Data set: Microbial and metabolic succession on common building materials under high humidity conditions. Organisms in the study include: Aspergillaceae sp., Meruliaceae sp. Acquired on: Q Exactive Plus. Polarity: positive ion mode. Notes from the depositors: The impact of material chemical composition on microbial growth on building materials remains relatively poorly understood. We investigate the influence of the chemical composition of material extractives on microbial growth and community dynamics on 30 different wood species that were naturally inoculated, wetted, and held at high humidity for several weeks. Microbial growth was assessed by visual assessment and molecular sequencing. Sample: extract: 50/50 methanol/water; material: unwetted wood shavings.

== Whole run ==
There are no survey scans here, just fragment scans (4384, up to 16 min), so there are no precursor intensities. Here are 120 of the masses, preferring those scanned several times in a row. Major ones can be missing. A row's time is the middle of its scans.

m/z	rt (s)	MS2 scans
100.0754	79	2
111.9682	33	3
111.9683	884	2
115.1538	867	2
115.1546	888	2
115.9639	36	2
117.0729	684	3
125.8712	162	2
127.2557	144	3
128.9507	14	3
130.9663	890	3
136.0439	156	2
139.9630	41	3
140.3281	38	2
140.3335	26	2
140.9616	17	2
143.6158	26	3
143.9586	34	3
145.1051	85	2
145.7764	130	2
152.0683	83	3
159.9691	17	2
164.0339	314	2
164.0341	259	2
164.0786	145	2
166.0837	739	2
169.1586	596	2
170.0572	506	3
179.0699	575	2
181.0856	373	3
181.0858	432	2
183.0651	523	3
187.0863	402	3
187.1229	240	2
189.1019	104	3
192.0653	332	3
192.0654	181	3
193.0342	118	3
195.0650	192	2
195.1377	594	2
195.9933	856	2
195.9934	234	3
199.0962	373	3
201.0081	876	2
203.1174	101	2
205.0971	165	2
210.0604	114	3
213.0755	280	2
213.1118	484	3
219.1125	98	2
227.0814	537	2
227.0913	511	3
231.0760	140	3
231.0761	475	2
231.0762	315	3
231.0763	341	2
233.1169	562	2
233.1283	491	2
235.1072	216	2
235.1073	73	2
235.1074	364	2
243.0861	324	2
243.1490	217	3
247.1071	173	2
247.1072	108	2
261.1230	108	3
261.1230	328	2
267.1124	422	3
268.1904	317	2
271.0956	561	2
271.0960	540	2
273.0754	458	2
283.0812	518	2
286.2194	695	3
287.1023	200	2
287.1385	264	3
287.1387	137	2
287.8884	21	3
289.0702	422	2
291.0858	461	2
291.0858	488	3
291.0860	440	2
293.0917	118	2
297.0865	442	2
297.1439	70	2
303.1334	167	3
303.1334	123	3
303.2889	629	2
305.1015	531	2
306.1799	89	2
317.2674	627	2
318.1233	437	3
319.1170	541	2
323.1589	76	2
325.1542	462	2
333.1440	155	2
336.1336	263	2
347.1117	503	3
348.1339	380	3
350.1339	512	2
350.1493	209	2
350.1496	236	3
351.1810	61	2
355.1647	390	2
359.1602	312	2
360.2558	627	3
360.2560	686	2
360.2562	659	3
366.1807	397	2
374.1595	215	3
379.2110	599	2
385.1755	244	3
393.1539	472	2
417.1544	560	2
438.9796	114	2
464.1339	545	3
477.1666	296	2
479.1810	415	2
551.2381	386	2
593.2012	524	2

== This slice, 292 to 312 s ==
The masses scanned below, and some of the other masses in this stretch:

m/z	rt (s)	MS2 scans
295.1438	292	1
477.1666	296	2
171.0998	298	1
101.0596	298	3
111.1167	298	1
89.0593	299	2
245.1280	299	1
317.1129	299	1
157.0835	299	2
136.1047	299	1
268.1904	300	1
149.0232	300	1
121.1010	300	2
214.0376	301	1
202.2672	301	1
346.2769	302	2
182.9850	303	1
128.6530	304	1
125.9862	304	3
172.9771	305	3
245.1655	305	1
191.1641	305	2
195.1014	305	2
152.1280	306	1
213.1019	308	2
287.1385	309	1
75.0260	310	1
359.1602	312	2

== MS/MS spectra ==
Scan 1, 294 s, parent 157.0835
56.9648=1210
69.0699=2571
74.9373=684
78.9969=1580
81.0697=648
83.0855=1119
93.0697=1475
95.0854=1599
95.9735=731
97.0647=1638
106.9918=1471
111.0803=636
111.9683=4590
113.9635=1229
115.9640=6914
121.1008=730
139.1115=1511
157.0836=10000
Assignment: Ion formula probably C6H14NaO3+. This scan alone may not settle the call. Much of the strong signal is not assigned to this ion.

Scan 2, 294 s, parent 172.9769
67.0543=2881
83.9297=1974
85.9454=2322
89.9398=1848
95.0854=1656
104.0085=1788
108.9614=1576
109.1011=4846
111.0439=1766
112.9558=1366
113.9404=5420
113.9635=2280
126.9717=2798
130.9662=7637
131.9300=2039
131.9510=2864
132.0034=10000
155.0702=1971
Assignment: Reads as iron adduct ion (FeC4H7NO3+). Confidence 0.96.

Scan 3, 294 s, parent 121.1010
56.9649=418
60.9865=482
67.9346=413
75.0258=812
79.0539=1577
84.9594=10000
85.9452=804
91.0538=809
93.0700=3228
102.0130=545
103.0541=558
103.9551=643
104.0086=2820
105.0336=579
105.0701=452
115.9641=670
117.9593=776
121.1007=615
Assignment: Ion formula probably C9H13+. May be an in-source fragment. Much of the strong signal is not assigned to this ion.

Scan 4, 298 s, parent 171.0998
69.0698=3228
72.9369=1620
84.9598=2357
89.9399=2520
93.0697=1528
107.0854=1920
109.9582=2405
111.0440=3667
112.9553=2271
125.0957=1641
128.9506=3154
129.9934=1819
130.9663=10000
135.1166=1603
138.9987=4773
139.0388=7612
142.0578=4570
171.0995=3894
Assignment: Low-mass fragments fit 111.0440 C6H7O2+, 107.0854 C8H11+, 93.0697 C7H9+, 69.0698 C5H9+. Formula: undetermined. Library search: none.

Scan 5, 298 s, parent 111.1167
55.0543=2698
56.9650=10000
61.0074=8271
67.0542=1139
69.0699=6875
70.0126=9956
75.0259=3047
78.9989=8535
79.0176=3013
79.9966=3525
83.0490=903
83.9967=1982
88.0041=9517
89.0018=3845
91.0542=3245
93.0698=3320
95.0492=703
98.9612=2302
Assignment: Ion formula probably C8H15+. May be an in-source fragment. Much of the strong signal is not assigned to this ion.

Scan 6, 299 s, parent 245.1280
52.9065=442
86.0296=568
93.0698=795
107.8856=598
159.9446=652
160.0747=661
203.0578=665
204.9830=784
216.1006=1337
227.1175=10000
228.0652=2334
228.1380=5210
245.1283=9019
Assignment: Ion formula C14H17N2O2+; adduct and structure open. Confidence 0.93.
Peaks: 93.0698 = C7H9+ | 160.0747 = C10H10NO+ loss of C4H7NO | 216.1006 = C13H14NO2+ loss of CH3N | 227.1175 = C14H15N2O+ loss of H2O | 245.1283 = C14H17N2O2+ (precursor)

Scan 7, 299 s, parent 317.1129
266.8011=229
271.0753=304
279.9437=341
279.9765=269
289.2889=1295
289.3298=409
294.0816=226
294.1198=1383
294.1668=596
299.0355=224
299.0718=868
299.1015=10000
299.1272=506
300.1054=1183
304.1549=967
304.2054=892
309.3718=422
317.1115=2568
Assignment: Mass differences fit H2O to 299.1015. Ranked ion formulas (unconfirmed): C16H17N2O5+, score 0.62. If right, neutral C16H16N2O5, [M+H]+. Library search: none.

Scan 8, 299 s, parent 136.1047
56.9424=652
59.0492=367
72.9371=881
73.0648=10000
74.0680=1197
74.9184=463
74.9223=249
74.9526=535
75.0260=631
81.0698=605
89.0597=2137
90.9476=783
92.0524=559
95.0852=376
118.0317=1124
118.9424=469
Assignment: Likely 2-(2-Ethoxyethoxy)ethanol, CCOCCOCCO (C6H14O3, [M+H]+). Confidence 0.76. Likely class: Organooxygen compounds. The selected precursor is its M+1 isotope peak.

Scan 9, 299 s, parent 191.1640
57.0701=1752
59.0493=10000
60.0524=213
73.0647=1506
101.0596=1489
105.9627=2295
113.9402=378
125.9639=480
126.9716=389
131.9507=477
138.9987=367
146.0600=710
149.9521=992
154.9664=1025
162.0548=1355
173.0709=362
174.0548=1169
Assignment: Likely formula C10H22O3 ([M+H]+, ion C10H23O3+). Confidence 0.80. Likely class: Organooxygen compounds.
Possible structures for C10H22O3 [M+H]+ (probability): 1-(1-butoxypropan-2-yloxy)propan-2-ol, CCCCOCC(C)OCC(C)O (18%) | 2-(2-butoxypropoxy)propan-1-ol, CCCCOC(C)COC(C)CO (5%) | none of these (77%)
Peaks: 57.0701 = C4H9+ | 59.0493 = C3H7O+ | 73.0647 = C4H9O+ | 101.0596 = C5H9O2+

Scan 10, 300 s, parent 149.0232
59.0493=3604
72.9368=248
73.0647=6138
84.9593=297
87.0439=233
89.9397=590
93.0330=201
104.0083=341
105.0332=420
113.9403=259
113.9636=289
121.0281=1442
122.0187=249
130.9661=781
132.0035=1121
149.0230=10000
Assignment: Ion formula probably C8H5O3+. This ion alone may not settle the call.

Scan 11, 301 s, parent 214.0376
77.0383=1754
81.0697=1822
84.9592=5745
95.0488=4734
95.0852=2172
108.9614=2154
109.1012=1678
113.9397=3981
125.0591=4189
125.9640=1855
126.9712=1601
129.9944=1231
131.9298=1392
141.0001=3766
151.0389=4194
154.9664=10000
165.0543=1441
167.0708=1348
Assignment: Low-mass fragments fit 81.0697 C6H9+, 77.0383 C6H5+. Formula: undetermined. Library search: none.

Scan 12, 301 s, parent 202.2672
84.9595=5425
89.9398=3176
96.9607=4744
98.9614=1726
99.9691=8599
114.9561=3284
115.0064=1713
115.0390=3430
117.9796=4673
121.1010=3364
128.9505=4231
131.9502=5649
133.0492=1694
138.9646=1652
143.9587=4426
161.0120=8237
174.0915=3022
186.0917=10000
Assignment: Formula: undetermined. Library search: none.

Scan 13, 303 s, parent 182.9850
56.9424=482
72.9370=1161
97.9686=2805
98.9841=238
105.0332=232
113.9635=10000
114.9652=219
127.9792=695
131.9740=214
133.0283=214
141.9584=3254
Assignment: Likely inorganic or metal-containing ion. Confidence 0.80.

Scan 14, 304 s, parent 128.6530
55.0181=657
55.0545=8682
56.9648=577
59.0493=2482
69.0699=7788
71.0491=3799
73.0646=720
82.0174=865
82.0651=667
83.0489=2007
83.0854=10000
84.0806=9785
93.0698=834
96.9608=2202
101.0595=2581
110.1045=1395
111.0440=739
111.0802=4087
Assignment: Formula: undetermined. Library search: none.

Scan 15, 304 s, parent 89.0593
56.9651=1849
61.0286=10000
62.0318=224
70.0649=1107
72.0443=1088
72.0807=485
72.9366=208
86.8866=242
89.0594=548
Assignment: Mass differences fit C2H4 to 61.0286. Low-mass fragments fit 61.0286 C2H5O2+. Formula: undetermined. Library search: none.

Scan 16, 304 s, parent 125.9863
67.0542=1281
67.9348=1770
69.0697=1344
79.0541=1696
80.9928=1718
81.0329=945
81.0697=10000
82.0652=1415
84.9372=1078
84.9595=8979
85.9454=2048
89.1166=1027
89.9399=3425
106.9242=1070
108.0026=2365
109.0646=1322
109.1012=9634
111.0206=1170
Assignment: Formula: undetermined. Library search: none.

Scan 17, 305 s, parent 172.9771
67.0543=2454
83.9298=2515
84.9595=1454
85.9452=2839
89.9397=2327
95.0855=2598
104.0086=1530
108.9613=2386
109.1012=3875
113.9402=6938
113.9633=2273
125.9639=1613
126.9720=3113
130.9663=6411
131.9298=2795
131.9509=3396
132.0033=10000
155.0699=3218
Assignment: Reads as iron adduct ion (FeC4H7NO3+). Confidence 0.96.

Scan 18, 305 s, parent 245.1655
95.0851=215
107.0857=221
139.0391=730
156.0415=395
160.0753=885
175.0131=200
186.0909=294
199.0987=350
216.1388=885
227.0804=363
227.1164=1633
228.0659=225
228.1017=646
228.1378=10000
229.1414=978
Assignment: Likely formula C15H20N2O ([M+H]+, ion C15H21N2O+). Confidence 0.81.
Peaks: 160.0753 = C10H10NO+ loss of C5H11N | 216.1388 = C14H18NO+ loss of CH3N | 228.1378 = C15H18NO+ loss of NH3

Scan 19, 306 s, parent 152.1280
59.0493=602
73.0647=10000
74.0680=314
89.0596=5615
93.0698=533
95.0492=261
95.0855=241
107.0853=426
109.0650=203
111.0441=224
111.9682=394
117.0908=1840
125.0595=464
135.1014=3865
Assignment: Tentatively 2-(2-Ethoxyethoxy)ethanol, CCOCCOCCO (C6H14O3, [M+NH4]+). Confidence 0.54. Likely class: Organooxygen compounds.
Possible structures for C6H14O3 [M+NH4]+ (probability): 2-(2-Ethoxyethoxy)ethanol, CCOCCOCCO (54%) | none of these (46%)
Peaks: 59.0493 = C3H7O+ | 73.0647 = C4H9O+ | 89.0596 = C4H9O2+ | 117.0908 = C6H13O2+ loss of H2O + NH3 | 135.1014 = C6H15O3+ loss of NH3

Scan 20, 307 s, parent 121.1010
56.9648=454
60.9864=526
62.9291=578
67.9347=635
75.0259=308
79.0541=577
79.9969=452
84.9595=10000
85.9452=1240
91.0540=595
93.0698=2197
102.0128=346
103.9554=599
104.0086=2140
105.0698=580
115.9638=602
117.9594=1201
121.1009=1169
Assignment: Ion formula probably C9H13+. Much of the strong signal is not assigned to this ion.

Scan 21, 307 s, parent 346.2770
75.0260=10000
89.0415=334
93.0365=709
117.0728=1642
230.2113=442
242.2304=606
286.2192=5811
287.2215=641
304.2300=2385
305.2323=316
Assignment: Mass differences fit C3H6 to 304.2300. Ranked ion formulas (unconfirmed): C19H40NO2S+, score 0.68. If right, neutral C19H39NO2S, [M+H]+. Assuming C19H40NO2S+: fragment formulas: 304.2300 C16H34NO2S+, 286.2192 C16H32NOS+, 230.2113 C13H28NO2+, 117.0728 C6H13S+, 93.0365 C3H9OS+, 75.0260 C3H7S+. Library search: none.

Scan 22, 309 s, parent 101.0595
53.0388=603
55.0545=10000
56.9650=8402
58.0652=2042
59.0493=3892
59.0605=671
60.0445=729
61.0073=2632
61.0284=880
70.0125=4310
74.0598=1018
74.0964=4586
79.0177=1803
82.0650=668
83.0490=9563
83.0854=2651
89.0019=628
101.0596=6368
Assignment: Ion formula C5H9O2+; adduct and structure open. This scan alone may not settle the call.

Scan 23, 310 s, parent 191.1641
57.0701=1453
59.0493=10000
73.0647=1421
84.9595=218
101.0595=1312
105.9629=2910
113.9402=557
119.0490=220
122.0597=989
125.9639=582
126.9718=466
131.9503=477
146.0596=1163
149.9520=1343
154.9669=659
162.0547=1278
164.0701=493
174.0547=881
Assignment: Likely formula C10H22O3 ([M+H]+, ion C10H23O3+). Confidence 0.80. Likely class: Organooxygen compounds.
Possible structures for C10H22O3 [M+H]+ (probability): 1-(1-butoxypropan-2-yloxy)propan-2-ol, CCCCOCC(C)OCC(C)O (18%) | 2-(2-butoxypropoxy)propan-1-ol, CCCCOC(C)COC(C)CO (5%) | none of these (77%)
Peaks: 57.0701 = C4H9+ | 59.0493 = C3H7O+ | 73.0647 = C4H9O+ | 101.0595 = C5H9O2+

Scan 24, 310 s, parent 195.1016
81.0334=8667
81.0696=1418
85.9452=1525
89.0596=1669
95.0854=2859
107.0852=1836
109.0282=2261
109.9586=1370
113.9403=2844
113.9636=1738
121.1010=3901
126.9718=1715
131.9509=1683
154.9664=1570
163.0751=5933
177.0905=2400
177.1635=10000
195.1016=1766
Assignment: Likely formula C11H14O3 ([M+H]+, ion C11H15O3+). Confidence 0.90.
Peaks: 81.0334 = C5H5O+ | 81.0696 = C6H9+ | 95.0854 = C7H11+ | 107.0852 = C8H11+ loss of C3H4O3 | 109.0282 = C6H5O2+ loss of C5H10O | 121.1010 = C9H13+ loss of C2H2O3 | 163.0751 = C10H11O2+ loss of CH4O | 177.0905 = C11H13O2+ loss of H2O | 195.1016 = C11H15O3+ (precursor)

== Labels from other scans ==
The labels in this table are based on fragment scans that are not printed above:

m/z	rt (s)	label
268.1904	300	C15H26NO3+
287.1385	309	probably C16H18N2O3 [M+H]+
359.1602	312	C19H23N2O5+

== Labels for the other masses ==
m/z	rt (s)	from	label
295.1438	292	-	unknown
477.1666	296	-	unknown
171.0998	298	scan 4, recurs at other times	unknown (perhaps background, or a peak's tail)
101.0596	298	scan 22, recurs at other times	probably C5H9O2+ (perhaps background, or a peak's tail)
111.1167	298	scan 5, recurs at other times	tentatively C8H15+ (the spectrum may be mixed) (perhaps background, or a peak's tail)
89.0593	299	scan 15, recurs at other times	unknown (perhaps background, or a peak's tail)
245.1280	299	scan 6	C14H17N2O2+
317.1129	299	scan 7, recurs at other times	unknown (perhaps background, or a peak's tail)
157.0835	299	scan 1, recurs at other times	tentatively C6H14NaO3+ (the spectrum may be mixed) (perhaps background, or a peak's tail)
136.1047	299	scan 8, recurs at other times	perhaps an isotope peak of C6H15O3+ (perhaps background, or a peak's tail)
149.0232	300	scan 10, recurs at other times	tentatively C8H5O3+ (perhaps background, or a peak's tail)
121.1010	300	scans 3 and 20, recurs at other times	tentatively C9H13+ (the spectrum may be mixed) (perhaps background, or a peak's tail)
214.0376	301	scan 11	unknown
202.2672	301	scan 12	unknown
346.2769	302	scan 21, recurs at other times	unknown (perhaps background, or a peak's tail)
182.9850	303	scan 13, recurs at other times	probably an inorganic or metal-containing ion (perhaps background, or a peak's tail)
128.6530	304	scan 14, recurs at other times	unknown (perhaps background, or a peak's tail)
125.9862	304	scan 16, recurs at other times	unknown (perhaps background, or a peak's tail)
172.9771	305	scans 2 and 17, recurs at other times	probably an iron adduct ion (perhaps background, or a peak's tail)
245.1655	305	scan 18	probably C15H20N2O [M+H]+
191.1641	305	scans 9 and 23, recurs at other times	probably C10H22O3 [M+H]+ (perhaps background, or a peak's tail)
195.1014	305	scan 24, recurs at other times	probably C11H14O3 [M+H]+ (perhaps background, or a peak's tail)
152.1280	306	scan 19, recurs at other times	tentatively 2-(2-Ethoxyethoxy)ethanol, C6H14O3 [M+NH4]+, usually a lab contaminant (perhaps background, or a peak's tail)
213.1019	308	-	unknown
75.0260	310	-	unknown